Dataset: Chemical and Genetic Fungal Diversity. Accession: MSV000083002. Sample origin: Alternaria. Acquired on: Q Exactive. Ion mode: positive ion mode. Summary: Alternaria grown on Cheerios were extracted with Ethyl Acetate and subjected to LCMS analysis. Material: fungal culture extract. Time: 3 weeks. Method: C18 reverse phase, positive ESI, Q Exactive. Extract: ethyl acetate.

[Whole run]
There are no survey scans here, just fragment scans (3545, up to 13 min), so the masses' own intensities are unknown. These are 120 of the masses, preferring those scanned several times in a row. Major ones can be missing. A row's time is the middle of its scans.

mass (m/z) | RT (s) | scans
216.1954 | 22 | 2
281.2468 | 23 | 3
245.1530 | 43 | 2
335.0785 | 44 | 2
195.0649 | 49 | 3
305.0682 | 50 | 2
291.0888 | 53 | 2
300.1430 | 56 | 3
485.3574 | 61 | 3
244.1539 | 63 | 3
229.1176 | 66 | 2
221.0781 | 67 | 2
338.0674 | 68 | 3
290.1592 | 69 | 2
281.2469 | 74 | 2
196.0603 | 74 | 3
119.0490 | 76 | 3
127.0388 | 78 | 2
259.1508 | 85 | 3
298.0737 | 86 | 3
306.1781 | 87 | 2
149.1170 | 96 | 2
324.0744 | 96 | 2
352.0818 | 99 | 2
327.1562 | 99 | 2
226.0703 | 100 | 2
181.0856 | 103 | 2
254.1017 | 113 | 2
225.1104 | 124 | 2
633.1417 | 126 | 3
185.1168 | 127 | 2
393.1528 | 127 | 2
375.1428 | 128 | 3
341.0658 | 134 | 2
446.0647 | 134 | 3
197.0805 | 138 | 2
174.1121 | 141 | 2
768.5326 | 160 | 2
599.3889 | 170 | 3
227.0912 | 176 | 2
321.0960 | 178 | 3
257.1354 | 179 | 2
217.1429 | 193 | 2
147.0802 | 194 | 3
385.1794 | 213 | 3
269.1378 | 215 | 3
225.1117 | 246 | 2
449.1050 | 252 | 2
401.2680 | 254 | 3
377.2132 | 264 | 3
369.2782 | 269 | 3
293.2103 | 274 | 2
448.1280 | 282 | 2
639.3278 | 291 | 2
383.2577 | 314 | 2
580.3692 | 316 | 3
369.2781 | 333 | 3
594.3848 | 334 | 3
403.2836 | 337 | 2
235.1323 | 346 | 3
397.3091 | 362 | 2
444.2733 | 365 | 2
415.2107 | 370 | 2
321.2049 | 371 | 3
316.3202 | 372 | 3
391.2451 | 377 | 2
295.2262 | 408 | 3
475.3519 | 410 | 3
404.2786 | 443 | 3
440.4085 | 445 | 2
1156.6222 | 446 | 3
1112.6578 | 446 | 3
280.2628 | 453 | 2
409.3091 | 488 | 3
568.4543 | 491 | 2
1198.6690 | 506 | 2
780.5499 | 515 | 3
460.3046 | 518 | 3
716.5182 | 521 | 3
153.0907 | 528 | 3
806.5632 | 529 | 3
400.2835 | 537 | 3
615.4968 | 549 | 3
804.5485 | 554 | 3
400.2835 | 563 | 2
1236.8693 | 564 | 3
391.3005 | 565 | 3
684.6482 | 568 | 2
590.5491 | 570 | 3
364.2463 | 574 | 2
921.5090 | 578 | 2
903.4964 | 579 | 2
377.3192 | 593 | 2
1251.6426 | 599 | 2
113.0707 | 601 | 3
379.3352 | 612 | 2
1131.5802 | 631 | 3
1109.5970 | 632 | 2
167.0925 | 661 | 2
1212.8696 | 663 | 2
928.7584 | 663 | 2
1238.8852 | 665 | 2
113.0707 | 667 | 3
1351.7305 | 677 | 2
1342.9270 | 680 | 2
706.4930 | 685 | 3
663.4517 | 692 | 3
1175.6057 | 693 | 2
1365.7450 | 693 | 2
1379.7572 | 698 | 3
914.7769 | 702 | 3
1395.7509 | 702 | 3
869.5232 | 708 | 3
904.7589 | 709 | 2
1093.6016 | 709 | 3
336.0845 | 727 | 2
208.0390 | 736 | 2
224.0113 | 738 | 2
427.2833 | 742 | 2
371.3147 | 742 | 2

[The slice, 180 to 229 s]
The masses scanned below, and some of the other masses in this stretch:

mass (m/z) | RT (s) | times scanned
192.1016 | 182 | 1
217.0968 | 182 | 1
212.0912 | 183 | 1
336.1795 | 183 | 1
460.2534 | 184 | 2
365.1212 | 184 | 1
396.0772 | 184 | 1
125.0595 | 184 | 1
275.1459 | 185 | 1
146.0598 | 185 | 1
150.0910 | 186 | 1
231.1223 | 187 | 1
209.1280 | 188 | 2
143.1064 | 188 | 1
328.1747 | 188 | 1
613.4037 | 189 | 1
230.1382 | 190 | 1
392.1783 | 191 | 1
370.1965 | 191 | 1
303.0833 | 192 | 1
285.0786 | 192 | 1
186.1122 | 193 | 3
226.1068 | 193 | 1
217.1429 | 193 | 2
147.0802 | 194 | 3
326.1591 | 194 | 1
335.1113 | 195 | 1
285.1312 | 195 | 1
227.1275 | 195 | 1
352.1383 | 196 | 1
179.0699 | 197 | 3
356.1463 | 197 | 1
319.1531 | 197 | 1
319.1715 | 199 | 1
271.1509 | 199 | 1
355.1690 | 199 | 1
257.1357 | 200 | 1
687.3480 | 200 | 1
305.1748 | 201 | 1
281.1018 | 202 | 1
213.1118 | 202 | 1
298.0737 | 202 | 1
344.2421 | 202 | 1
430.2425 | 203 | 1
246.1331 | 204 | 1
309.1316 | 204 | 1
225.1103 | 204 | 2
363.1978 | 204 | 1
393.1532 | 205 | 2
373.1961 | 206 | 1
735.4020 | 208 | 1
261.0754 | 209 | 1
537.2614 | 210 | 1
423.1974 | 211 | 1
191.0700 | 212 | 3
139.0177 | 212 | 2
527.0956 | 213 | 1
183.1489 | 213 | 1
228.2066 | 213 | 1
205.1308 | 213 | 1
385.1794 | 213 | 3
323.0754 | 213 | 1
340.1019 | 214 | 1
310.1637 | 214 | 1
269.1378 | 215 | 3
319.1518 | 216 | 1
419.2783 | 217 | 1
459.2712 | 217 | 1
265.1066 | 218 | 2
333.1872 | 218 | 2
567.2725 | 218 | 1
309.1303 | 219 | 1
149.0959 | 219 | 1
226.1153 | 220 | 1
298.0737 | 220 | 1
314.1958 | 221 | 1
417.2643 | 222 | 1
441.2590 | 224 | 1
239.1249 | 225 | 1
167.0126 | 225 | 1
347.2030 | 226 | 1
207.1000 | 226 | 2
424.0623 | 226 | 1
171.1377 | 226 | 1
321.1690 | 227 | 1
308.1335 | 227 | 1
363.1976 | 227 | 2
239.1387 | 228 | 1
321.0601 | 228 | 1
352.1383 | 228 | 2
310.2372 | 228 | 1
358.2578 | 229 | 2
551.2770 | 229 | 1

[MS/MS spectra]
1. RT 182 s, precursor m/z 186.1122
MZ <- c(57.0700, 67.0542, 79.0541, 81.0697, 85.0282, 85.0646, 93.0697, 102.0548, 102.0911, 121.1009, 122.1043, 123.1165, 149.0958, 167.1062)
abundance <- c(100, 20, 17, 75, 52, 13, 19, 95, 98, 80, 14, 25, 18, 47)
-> Likely formula C9H15NO3 ([M+H]+, ion C9H16NO3+).
Assigned peaks: m/z 102.0911 C5H12NO+ loss of C4H4O2; m/z 102.0548 C4H8NO2+ loss of C5H8O; m/z 93.0697 C7H9+ loss of C2H7NO3; m/z 85.0646 C5H9O+; m/z 85.0282 C4H5O2+; m/z 81.0697 C6H9+; m/z 79.0541 C6H7+; m/z 67.0542 C5H7+; m/z 57.0700 C4H9+
Ranked candidates for C9H15NO3 [M+H]+: CC(=O)CC(=O)NC(=O)CC(C)C (in silico) 0.07; 2-methyl-N-(3-oxobutanoyl)butanamide, CCC(C)C(=O)NC(=O)CC(C)=O 0.06; N-(3-oxobutanoyl)pentanamide, CCCCC(=O)NC(=O)CC(C)=O 0.04; something else 0.83

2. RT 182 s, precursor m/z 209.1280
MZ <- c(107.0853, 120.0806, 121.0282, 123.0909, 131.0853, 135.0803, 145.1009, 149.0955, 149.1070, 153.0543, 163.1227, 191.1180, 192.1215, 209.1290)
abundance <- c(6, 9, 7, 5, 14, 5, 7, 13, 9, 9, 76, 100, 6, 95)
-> Composition C11H17N2O2+; not identified further.
Assigned peaks: m/z 209.1290 C11H17N2O2+ (precursor); m/z 191.1180 C11H15N2O+ loss of H2O; m/z 163.1227 C10H15N2+ loss of CH2O2; m/z 149.1070 C9H13N2+ loss of C2H4O2; m/z 149.0955 C10H13O+ loss of CH4N2O; m/z 135.0803 C9H11O+ loss of C2H6N2O; m/z 131.0853 C10H11+ loss of CH6N2O2; m/z 123.0909 C7H11N2+ loss of C4H6O2; m/z 121.0282 C7H5O2+ loss of C4H12N2; m/z 120.0806 C8H10N+ loss of C3H7NO2; m/z 107.0853 C8H11+

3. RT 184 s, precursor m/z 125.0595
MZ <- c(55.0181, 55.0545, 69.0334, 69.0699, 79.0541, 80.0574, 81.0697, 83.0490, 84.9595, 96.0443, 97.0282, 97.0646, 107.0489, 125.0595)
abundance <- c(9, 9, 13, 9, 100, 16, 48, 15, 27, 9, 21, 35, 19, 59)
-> Composition C7H9O2+; not identified further.
Assigned peaks: m/z 125.0595 C7H9O2+ (precursor); m/z 107.0489 C7H7O+ loss of H2O; m/z 97.0646 C6H9O+ loss of CO; m/z 97.0282 C5H5O2+ loss of C2H4; m/z 83.0490 C5H7O+ loss of C2H2O; m/z 81.0697 C6H9+ loss of CO2; m/z 79.0541 C6H7+ loss of CH2O2; m/z 69.0699 C5H9+ loss of C2O2; m/z 69.0334 C4H5O+ loss of C3H4O; m/z 55.0545 C4H7+ loss of C3H2O2; m/z 55.0181 C3H3O+ loss of C4H6O

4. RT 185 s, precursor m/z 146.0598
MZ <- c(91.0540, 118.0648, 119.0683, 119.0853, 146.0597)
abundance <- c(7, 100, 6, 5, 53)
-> Composition C9H8NO+; not identified further.
Assigned peaks: m/z 146.0597 C9H8NO+ (precursor); m/z 118.0648 C8H8N+ loss of CO; m/z 91.0540 C7H7+ loss of C2HNO

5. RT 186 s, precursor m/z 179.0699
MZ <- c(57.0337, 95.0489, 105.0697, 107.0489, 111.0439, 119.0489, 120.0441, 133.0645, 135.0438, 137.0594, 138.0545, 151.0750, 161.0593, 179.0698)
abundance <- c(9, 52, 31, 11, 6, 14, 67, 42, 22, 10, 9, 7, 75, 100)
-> Likely formula C10H10O3 ([M+H]+, ion C10H11O3+).
Assigned peaks: m/z 179.0698 C10H11O3+ (precursor); m/z 161.0593 C10H9O2+ loss of H2O; m/z 151.0750 C9H11O2+ loss of CO; m/z 137.0594 C8H9O2+ loss of C2H2O; m/z 135.0438 C8H7O2+ loss of C2H4O; m/z 133.0645 C9H9O+ loss of CH2O2; m/z 119.0489 C8H7O+ loss of C2H4O2; m/z 111.0439 C6H7O2+ loss of C4H4O; m/z 107.0489 C7H7O+ loss of C3H4O2; m/z 105.0697 C8H9+ loss of C2H2O3; m/z 95.0489 C6H7O+ loss of C4H4O2; m/z 57.0337 C3H5O+

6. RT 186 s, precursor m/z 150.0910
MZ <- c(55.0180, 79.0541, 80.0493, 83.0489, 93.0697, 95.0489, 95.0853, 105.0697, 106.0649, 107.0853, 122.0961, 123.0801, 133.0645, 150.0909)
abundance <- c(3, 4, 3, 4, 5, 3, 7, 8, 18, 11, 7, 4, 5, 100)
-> Composition C9H12NO+; not identified further.
Assigned peaks: m/z 150.0909 C9H12NO+ (precursor); m/z 133.0645 C9H9O+ loss of NH3; m/z 123.0801 C8H11O+ loss of HCN; m/z 122.0961 C8H12N+ loss of CO; m/z 107.0853 C8H11+ loss of HNCO; m/z 106.0649 C7H8N+ loss of C2H4O; m/z 105.0697 C8H9+ loss of CH3NO; m/z 95.0853 C7H11+ loss of C2HNO; m/z 95.0489 C6H7O+ loss of C3H5N; m/z 93.0697 C7H9+ loss of C2H3NO; m/z 83.0489 C5H7O+ loss of C4H5N; m/z 80.0493 C5H6N+ loss of C4H6O; m/z 79.0541 C6H7+ loss of C3H5NO; m/z 55.0180 C3H3O+ loss of C6H9N

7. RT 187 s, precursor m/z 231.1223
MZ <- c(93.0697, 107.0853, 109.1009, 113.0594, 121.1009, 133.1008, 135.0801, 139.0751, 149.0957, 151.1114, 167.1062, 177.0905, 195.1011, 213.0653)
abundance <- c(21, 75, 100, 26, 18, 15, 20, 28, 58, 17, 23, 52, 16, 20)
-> Likely formula C11H18O5 ([M+H]+, ion C11H19O5+).
Assigned peaks: m/z 195.1011 C11H15O3+ loss of 2 H2O; m/z 177.0905 C11H13O2+ loss of 3 H2O; m/z 167.1062 C10H15O2+ loss of CH2O2 + H2O; m/z 151.1114 C10H15O+ loss of CH4O4; m/z 149.0957 C10H13O+; m/z 139.0751 C8H11O2+ loss of C3H8O3; m/z 135.0801 C9H11O+; m/z 133.1008 C10H13+; m/z 121.1009 C9H13+; m/z 113.0594 C6H9O2+; m/z 109.1009 C8H13+; m/z 107.0853 C8H11+; m/z 93.0697 C7H9+

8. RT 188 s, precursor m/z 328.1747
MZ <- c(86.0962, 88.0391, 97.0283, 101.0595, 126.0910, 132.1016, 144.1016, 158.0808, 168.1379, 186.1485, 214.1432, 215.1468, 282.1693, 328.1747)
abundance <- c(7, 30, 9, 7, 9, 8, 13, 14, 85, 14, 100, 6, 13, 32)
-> Likely formula C16H25NO6 ([M+H]+, ion C16H26NO6+).
Assigned peaks: m/z 328.1747 C16H26NO6+ (precursor); m/z 282.1693 C15H24NO4+ loss of CH2O2; m/z 214.1432 C11H20NO3+; m/z 186.1485 C10H20NO2+; m/z 168.1379 C10H18NO+; m/z 158.0808 C7H12NO3+; m/z 144.1016 C7H14NO2+; m/z 132.1016 C6H14NO2+; m/z 126.0910 C7H12NO+; m/z 101.0595 C5H9O2+; m/z 97.0283 C5H5O2+; m/z 88.0391 C3H6NO2+; m/z 86.0962 C5H12N+

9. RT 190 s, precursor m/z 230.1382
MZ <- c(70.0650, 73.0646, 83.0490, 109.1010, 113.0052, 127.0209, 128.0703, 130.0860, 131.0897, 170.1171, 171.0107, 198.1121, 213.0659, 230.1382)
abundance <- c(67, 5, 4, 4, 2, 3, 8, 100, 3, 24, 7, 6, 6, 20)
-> Likely formula C11H19NO4 ([M+H]+, ion C11H20NO4+).
Assigned peaks: m/z 230.1382 C11H20NO4+ (precursor); m/z 198.1121 C10H16NO3+ loss of CH4O; m/z 170.1171 C9H16NO2+ loss of C2H4O2; m/z 130.0860 C6H12NO2+; m/z 128.0703 C6H10NO2+; m/z 109.1010 C8H13+; m/z 73.0646 C4H9O+; m/z 70.0650 C4H8N+
Ranked candidates for C11H19NO4 [M+H]+: COC(=O)C1CCCN1C(=O)C(O)C(C)C (in silico) 0.13; something else 0.87

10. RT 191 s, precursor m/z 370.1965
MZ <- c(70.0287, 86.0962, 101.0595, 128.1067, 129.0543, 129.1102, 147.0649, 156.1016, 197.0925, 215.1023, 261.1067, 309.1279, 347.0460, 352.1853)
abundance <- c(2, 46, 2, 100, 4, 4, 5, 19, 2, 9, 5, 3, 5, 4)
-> Likely formula C17H27N3O6 ([M+H]+, ion C17H28N3O6+). Class: Carboxylic acids and derivatives.
Assigned peaks: m/z 352.1853 C17H26N3O5+ loss of H2O; m/z 261.1067 C10H17N2O6+; m/z 215.1023 C9H15N2O4+; m/z 156.1016 C8H14NO2+; m/z 147.0649 C6H11O4+; m/z 129.0543 C6H9O3+; m/z 128.1067 C7H14NO+; m/z 86.0962 C5H12N+

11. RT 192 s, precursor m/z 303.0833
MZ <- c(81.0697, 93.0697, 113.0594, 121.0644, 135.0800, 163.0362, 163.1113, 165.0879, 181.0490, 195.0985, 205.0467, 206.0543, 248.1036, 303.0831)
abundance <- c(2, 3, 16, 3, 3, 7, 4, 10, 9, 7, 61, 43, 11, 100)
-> Likely formula C14H16O6 ([M+Na]+, ion C14H16NaO6+).
Assigned peaks: m/z 303.0831 C14H16NaO6+ (precursor); m/z 206.0543 C9H11NaO4+•; m/z 205.0467 C9H10NaO4+ loss of C5H6O2; m/z 181.0490 C9H9O4+; m/z 163.1113 C11H15O+; m/z 163.0362 C7H8NaO3+; m/z 135.0800 C9H11O+; m/z 121.0644 C8H9O+; m/z 113.0594 C6H9O2+; m/z 93.0697 C7H9+
Ranked candidates for C14H16O6 [M+Na]+: COc1cc(C(C)(O)C2OC(=O)C=C2C)oc(=O)c1C (in silico) 0.14; COC1=CC(=O)OC2(C)C1C1C(OC)=CC(=O)OC12C 0.04; something else 0.82

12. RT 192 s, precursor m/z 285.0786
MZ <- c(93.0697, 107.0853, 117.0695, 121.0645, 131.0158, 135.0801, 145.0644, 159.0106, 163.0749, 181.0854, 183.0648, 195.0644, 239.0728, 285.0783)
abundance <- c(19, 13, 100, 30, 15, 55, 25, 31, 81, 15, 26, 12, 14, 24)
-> Composition C13H17O5S+; not identified further.
Assigned peaks: m/z 285.0783 C13H17O5S+ (precursor); m/z 239.0728 C12H15O3S+ loss of CH2O2; m/z 195.0644 C10H11O4+ loss of C3H6OS; m/z 183.0648 C9H11O4+; m/z 181.0854 C10H13O3+; m/z 163.0749 C10H11O2+; m/z 159.0106 C6H7O3S+; m/z 145.0644 C10H9O+; m/z 135.0801 C9H11O+; m/z 131.0158 C5H7O2S+; m/z 121.0645 C8H9O+; m/z 117.0695 C9H9+; m/z 107.0853 C8H11+; m/z 93.0697 C7H9+

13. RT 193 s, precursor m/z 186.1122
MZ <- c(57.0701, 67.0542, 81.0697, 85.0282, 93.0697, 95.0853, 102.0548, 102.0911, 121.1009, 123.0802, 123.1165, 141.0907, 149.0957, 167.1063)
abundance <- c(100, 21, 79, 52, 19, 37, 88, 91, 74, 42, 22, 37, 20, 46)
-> Likely formula C9H15NO3 ([M+H]+, ion C9H16NO3+).
Assigned peaks: m/z 141.0907 C8H13O2+ loss of CH3NO; m/z 123.0802 C8H11O+ loss of CH5NO2; m/z 102.0911 C5H12NO+ loss of C4H4O2; m/z 102.0548 C4H8NO2+ loss of C5H8O; m/z 95.0853 C7H11+ loss of C2H5NO3; m/z 93.0697 C7H9+ loss of C2H7NO3; m/z 85.0282 C4H5O2+; m/z 81.0697 C6H9+; m/z 67.0542 C5H7+; m/z 57.0701 C4H9+
Ranked candidates for C9H15NO3 [M+H]+: CC(=O)CC(=O)NC(=O)CC(C)C (in silico) 0.07; 2-methyl-N-(3-oxobutanoyl)butanamide, CCC(C)C(=O)NC(=O)CC(C)=O 0.06; N-(3-oxobutanoyl)pentanamide, CCCCC(=O)NC(=O)CC(C)=O 0.04; something else 0.83

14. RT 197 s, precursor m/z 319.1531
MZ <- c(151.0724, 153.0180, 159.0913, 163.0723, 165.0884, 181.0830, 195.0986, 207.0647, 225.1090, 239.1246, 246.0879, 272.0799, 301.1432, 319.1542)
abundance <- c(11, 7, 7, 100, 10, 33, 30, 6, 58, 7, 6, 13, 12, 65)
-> Tentative composition C18H23O5+. Much of the strong signal is not assigned to this ion.

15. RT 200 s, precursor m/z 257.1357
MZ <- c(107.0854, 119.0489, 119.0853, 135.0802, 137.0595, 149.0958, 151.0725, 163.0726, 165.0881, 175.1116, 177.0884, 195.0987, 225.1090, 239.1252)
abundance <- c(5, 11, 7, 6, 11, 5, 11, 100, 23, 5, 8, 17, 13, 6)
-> Precursor loses CH4O to 225.1090. Low-mass fragments fit 119.0853 C9H11+, 107.0854 C8H11+. Ranked ion formulas (unconfirmed): C11H22NaO5+ 0.33.

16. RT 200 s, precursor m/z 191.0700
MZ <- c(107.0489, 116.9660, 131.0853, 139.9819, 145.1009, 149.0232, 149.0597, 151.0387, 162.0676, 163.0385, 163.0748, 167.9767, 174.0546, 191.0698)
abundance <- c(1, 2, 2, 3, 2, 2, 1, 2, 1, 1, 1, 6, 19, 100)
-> Tentative composition C11H11O3+. A better scan would help confirm this.

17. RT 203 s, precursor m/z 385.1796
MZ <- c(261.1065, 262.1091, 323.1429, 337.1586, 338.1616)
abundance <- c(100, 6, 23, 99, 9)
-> Tentative composition C13H26N6NaO6+.
Assigned peaks: m/z 337.1586 C12H22N6NaO4+ loss of CH4O2; m/z 323.1429 C11H20N6NaO4+ loss of C2H6O2
Ranked candidates for C13H26N6O6 [M+Na]+: COCN(COC)c1nc(N(CO)CO)nc(N(COC)COC)n1 0.32; COCN(CO)c1nc(N(CO)COC)nc(N(COC)COC)n1 0.12; something else 0.56

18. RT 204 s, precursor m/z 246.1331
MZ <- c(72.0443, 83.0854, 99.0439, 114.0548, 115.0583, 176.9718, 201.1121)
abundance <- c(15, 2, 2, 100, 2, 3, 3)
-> Composition C11H20NO5+; not identified further.
Assigned peaks: m/z 114.0548 C5H8NO2+; m/z 72.0443 C3H6NO+

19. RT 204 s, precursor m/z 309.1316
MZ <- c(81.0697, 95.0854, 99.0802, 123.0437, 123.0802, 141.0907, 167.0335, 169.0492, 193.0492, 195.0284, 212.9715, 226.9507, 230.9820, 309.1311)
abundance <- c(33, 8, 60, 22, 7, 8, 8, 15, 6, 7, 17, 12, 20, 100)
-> Tentatively 11-Hydroxycurvularin, CC1CCCC(O)CC(=O)c2c(O)cc(O)cc2CC(=O)O1 (C16H20O6, [M+H]+).
Assigned peaks: m/z 309.1311 C16H21O6+ (precursor); m/z 195.0284 C9H7O5+; m/z 193.0492 C10H9O4+; m/z 169.0492 C8H9O4+; m/z 167.0335 C8H7O4+; m/z 141.0907 C8H13O2+; m/z 123.0802 C8H11O+; m/z 123.0437 C7H7O2+; m/z 99.0802 C6H11O+; m/z 95.0854 C7H11+; m/z 81.0697 C6H9+
Ranked candidates for C16H20O6 [M+H]+: 11-Hydroxycurvularin, CC1CCCC(O)CC(=O)c2c(O)cc(O)cc2CC(=O)O1 0.64; Curvulone C, CC1CCCC(CC(=O)c2c(O)cc(O)cc2CC(=O)O)O1 0.09; Sumalactone D, CC(O)C1CCCCC(=O)c2c(O)cc(O)cc2CC(=O)O1 0.04; something else 0.23

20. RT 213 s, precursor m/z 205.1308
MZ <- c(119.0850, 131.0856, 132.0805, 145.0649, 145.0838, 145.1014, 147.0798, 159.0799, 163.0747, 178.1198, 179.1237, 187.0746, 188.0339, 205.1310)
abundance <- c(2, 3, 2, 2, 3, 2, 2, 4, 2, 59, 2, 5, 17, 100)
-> Tentative composition C10H18N2NaO+. A better scan would help confirm this.
Assigned peaks: m/z 205.1310 C10H18N2NaO+ (precursor); m/z 178.1198 C9H17NNaO+ loss of HCN; m/z 131.0856 C10H11+

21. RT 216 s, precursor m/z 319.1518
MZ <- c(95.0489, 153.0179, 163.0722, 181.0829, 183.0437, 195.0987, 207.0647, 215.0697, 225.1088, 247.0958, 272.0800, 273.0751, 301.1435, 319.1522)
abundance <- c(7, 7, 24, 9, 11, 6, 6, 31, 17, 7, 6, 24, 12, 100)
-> Tentative composition C18H23O5+. A better scan would help confirm this.

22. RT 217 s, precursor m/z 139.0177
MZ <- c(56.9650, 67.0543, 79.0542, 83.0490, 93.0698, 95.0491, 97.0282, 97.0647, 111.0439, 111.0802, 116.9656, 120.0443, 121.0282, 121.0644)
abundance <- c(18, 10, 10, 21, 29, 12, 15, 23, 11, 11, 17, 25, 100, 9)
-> Unknown.

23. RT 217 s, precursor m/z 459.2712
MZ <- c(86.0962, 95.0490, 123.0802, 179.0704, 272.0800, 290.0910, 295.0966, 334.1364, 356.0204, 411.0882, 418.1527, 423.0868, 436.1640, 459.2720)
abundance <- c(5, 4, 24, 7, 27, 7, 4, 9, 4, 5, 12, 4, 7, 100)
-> Low-mass fragments fit 123.0802 C8H11O+, 95.0490 C6H7O+, 86.0962 C5H12N+. Commonly read as 86.0962 (leucine or isoleucine immonium), though other structures fit.

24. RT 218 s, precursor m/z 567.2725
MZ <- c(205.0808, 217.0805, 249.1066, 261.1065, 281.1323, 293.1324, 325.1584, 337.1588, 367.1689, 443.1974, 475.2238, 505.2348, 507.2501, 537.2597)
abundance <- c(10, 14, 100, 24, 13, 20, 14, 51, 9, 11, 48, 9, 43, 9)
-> Precursor loses C2H4O2 to 507.2501. Ranked ion formulas (unconfirmed): C28H43N2O8S+ 0.14.

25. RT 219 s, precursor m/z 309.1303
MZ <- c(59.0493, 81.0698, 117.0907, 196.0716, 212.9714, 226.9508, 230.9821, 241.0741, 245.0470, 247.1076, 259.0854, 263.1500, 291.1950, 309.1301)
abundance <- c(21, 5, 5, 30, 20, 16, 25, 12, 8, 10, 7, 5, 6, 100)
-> Tentative composition C14H22NaO6+. Another ion of the same compound would help confirm this.

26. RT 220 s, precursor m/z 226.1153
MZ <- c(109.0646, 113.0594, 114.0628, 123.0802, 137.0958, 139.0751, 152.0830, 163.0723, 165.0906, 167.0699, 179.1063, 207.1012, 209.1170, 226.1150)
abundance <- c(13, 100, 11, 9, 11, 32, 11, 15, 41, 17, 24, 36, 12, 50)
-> Likely formula C12H16O4 ([M+H]+, ion C12H17O4+). What was isolated is the M+1 isotope of that ion.

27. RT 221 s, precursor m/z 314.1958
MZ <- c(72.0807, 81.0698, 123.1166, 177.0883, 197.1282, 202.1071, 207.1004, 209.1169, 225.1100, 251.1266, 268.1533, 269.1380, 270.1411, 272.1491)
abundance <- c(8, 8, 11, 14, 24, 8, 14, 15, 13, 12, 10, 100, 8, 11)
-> Likely formula C16H24O5 ([M+NH4]+, ion C16H28NO5+).
Assigned peaks: m/z 272.1491 C13H22NO5+ loss of C3H6; m/z 269.1380 C14H21O5+ loss of C2H7N; m/z 268.1533 C14H22NO4+ loss of C2H6O; m/z 251.1266 C14H19O4+; m/z 209.1169 C12H17O3+; m/z 202.1071 C9H16NO4+; m/z 123.1166 C9H15+; m/z 81.0698 C6H9+

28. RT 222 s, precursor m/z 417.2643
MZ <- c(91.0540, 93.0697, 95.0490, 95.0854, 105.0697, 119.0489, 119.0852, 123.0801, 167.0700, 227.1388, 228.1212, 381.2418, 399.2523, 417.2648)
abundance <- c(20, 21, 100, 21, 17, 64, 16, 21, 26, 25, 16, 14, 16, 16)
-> Tentative composition C25H37O5+. A better scan would help confirm this.
Assigned peaks: m/z 417.2648 C25H37O5+ (precursor); m/z 399.2523 C25H35O4+ loss of H2O; m/z 381.2418 C25H33O3+ loss of 2 H2O; m/z 167.0700 C9H11O3+; m/z 123.0801 C8H11O+; m/z 119.0852 C9H11+; m/z 119.0489 C8H7O+; m/z 105.0697 C8H9+; m/z 95.0854 C7H11+; m/z 95.0490 C6H7O+; m/z 93.0697 C7H9+; m/z 91.0540 C7H7+

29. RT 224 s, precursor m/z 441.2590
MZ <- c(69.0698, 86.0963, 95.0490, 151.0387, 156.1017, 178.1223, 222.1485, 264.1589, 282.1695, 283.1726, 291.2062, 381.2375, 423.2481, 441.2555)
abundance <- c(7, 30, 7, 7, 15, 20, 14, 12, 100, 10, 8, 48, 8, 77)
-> Precursor loses C2H4O2 to 381.2375. Ranked ion formulas (unconfirmed): C22H37N2O7+ 0.85. The first would be C22H36N2O7 as [M+H]+. Under C22H37N2O7+: fragment formulas: 423.2481 C22H35N2O6+, 381.2375 C20H33N2O5+, 291.2062 C17H27N2O2+, 282.1695 C15H24NO4+, 264.1589 C15H22NO3+, 222.1485 C13H20NO2+, 178.1223 C11H16NO+, 156.1017 C8H14NO2+, 151.0387 C8H7O3+, 95.0490 C6H7O+, 86.0963 C5H12N+, 69.0698 C5H9+.

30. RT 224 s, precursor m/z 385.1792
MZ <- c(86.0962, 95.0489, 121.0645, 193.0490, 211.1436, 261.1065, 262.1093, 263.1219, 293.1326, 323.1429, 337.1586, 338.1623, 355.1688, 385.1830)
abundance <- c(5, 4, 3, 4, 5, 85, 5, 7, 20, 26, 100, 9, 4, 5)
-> Tentative composition C13H26N6NaO6+.
Assigned peaks: m/z 385.1830 C13H26N6NaO6+ (precursor); m/z 337.1586 C12H22N6NaO4+ loss of CH4O2; m/z 323.1429 C11H20N6NaO4+ loss of C2H6O2; m/z 293.1326 C10H18N6NaO3+ loss of C3H8O3; m/z 211.1436 C11H19N2O2+; m/z 86.0962 C5H12N+
Ranked candidates for C13H26N6O6 [M+Na]+: COCN(COC)c1nc(N(CO)CO)nc(N(COC)COC)n1 0.32; COCN(CO)c1nc(N(CO)COC)nc(N(COC)COC)n1 0.12; something else 0.56

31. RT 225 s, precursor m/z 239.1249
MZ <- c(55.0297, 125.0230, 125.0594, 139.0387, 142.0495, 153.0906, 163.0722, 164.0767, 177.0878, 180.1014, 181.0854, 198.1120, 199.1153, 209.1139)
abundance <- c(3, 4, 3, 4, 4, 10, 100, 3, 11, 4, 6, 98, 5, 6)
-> Composition C11H20NaO4+; not identified further. Another ion of the same compound would help confirm this.
Assigned peaks: m/z 209.1139 C10H18NaO3+ loss of CH2O; m/z 177.0878 C9H14NaO2+ loss of C2H6O2; m/z 163.0722 C8H12NaO2+ loss of C3H8O2; m/z 153.0906 C9H13O2+

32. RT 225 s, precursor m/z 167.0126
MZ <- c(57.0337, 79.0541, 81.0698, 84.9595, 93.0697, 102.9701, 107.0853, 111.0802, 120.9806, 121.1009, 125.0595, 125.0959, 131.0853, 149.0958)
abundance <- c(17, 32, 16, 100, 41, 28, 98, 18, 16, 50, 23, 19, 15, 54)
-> Likely inorganic or metal-containing ion. A better scan would help confirm this.

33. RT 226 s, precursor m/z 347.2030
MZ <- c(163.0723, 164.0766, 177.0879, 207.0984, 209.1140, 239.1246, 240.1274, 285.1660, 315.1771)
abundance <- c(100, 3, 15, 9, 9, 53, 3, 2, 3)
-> Tentatively COCNc1nc(N(COC)COC)nc(N(COC)COC)n1 (C13H26N6O5, [M+H]+).
Assigned peaks: m/z 177.0879 C7H9N6+; m/z 163.0723 C6H7N6+
Ranked candidates for C13H26N6O5 [M+H]+: COCNc1nc(N(COC)COC)nc(N(COC)COC)n1 0.69; something else 0.31

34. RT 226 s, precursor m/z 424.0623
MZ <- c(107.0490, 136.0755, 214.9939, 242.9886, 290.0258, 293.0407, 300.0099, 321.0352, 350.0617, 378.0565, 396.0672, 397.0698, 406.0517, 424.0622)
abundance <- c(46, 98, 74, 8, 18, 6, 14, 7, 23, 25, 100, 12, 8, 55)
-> Likely formula C17H17N3O6S2 ([M+H]+, ion C17H18N3O6S2+).
Assigned peaks: m/z 424.0622 C17H18N3O6S2+ (precursor); m/z 406.0517 C17H16N3O5S2+ loss of H2O; m/z 396.0672 C16H18N3O5S2+ loss of CO; m/z 378.0565 C16H16N3O4S2+ loss of CH2O2; m/z 350.0617 C15H16N3O3S2+ loss of C2H2O3; m/z 321.0352 C14H13N2O3S2+; m/z 300.0099 C10H10N3O4S2+; m/z 293.0407 C13H13N2O2S2+; m/z 290.0258 C9H12N3O4S2+; m/z 136.0755 C8H10NO+; m/z 107.0490 C7H7O+

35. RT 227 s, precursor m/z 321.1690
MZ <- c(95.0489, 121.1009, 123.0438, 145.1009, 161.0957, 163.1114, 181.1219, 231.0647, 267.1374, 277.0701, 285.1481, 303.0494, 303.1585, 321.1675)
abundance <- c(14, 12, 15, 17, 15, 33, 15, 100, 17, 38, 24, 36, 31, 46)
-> Likely formula C18H24O5 ([M+H]+, ion C18H25O5+).

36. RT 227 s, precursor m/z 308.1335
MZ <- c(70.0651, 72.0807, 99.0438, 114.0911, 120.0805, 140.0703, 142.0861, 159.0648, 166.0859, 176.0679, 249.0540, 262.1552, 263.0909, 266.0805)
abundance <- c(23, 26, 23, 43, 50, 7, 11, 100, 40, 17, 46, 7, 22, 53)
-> Composition C12H22NO8+; not identified further. A better scan would help confirm this.
Assigned peaks: m/z 166.0859 C9H12NO2+; m/z 159.0648 C7H11O4+; m/z 99.0438 C5H7O2+

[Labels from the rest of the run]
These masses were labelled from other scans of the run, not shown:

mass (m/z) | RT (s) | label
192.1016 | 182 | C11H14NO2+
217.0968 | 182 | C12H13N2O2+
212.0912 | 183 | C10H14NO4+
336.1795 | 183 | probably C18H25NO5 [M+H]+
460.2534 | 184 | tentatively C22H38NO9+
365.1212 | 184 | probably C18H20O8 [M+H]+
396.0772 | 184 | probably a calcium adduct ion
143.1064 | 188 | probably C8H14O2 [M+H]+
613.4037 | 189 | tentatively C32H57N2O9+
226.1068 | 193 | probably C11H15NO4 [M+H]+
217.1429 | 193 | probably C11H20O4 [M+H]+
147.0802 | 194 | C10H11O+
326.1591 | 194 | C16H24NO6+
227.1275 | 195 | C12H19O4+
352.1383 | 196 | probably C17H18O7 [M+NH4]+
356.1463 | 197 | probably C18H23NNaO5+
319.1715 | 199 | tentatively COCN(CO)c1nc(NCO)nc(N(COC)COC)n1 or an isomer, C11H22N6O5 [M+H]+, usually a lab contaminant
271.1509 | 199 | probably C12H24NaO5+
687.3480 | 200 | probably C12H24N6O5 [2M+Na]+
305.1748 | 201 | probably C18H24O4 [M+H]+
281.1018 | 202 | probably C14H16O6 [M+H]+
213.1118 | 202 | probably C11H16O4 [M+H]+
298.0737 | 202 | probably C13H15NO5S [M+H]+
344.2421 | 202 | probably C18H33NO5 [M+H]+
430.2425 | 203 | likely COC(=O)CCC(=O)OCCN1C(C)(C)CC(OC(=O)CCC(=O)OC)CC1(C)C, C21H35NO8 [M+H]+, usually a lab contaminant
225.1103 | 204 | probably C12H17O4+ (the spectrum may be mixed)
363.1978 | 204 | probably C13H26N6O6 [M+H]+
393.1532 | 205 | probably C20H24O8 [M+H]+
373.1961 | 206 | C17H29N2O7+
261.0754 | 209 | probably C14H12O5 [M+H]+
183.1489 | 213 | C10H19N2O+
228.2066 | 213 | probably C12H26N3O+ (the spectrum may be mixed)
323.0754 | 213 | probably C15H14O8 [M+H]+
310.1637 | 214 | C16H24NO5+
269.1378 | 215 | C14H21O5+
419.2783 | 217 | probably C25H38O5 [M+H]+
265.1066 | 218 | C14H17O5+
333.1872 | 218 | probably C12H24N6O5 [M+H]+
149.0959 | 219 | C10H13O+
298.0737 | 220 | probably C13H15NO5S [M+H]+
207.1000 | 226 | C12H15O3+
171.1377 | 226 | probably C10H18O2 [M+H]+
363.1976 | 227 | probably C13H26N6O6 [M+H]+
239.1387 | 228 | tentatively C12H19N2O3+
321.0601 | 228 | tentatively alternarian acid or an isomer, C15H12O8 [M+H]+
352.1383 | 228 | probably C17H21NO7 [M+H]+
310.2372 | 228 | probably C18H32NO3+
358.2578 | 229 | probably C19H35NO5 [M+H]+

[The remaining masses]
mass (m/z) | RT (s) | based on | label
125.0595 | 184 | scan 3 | C7H9O2+
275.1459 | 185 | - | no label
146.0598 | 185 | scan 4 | C9H8NO+
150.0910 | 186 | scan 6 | C9H12NO+
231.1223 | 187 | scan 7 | probably C11H18O5 [M+H]+
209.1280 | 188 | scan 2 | C11H17N2O2+
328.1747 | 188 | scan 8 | probably C16H25NO6 [M+H]+
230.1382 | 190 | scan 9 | probably C11H19NO4 [M+H]+
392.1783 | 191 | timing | probably [M+Na]+ of the molecule that gives 370.1965 (C17H27N3O6)
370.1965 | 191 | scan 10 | probably C17H27N3O6 [M+H]+
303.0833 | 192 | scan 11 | probably C14H16O6 [M+Na]+
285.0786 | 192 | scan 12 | C13H17O5S+
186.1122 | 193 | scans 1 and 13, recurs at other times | probably C9H15NO3 [M+H]+ (perhaps background, or a peak's tail)
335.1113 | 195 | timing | probably [M+H]+ of the molecule that gives 352.1383 (C17H18O7)
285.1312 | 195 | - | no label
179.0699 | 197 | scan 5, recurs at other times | probably C10H10O3 [M+H]+ (perhaps background, or a peak's tail)
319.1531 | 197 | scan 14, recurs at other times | tentatively C18H23O5+ (the spectrum may be mixed) (perhaps background, or a peak's tail)
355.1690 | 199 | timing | probably [M+Na]+ of the molecule that gives 687.3480 (C12H24N6O5)
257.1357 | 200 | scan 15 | no label
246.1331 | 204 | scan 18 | C11H20NO5+
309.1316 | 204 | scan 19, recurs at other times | tentatively 11-Hydroxycurvularin, C16H20O6 [M+H]+ (perhaps background, or a peak's tail)
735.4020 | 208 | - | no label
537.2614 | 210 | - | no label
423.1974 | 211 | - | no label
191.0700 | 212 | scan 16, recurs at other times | tentatively C11H11O3+ (perhaps background, or a peak's tail)
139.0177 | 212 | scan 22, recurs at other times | no label (perhaps background, or a peak's tail)
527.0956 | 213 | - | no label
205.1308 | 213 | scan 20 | tentatively C10H18N2NaO+
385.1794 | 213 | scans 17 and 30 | tentatively C13H26N6NaO6+
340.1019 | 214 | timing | probably [M+NH4]+ of the molecule that gives 323.0754 (C15H14O8)
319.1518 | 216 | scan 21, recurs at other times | tentatively C18H23O5+ (perhaps background, or a peak's tail)
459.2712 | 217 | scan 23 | no label
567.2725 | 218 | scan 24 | no label
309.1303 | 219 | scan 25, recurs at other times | tentatively C14H22NaO6+ (perhaps background, or a peak's tail)
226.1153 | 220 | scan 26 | perhaps an isotope peak of C12H17O4+
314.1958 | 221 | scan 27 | probably C16H24O5 [M+NH4]+
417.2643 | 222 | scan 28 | tentatively C25H37O5+
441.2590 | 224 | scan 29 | no label
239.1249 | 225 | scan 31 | probably C11H20NaO4+
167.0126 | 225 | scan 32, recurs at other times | probably an inorganic or metal-containing ion (perhaps background, or a peak's tail)
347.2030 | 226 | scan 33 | tentatively COCNc1nc(N(COC)COC)nc(N(COC)COC)n1, C13H26N6O5 [M+H]+, usually a lab contaminant
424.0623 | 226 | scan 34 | probably C17H17N3O6S2 [M+H]+
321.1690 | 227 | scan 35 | probably C18H24O5 [M+H]+
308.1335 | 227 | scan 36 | probably C12H22NO8+
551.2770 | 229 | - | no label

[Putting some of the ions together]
- At 191 s, 2 masses probably come from one molecule, C17H27N3O6: 370.1965 [M+H]+ and 392.1783 [M+Na]+.
- At 196 s, 2 masses probably come from one molecule, C17H18O7: 352.1383 [M+NH4]+ and 335.1113 [M+H]+.
- At 200 s, 2 masses probably come from one molecule, C12H24N6O5: 687.3480 [2M+Na]+ and 355.1690 [M+Na]+.
- At 213 s, 2 masses probably come from one molecule, C15H14O8: 323.0754 [M+H]+ and 340.1019 [M+NH4]+.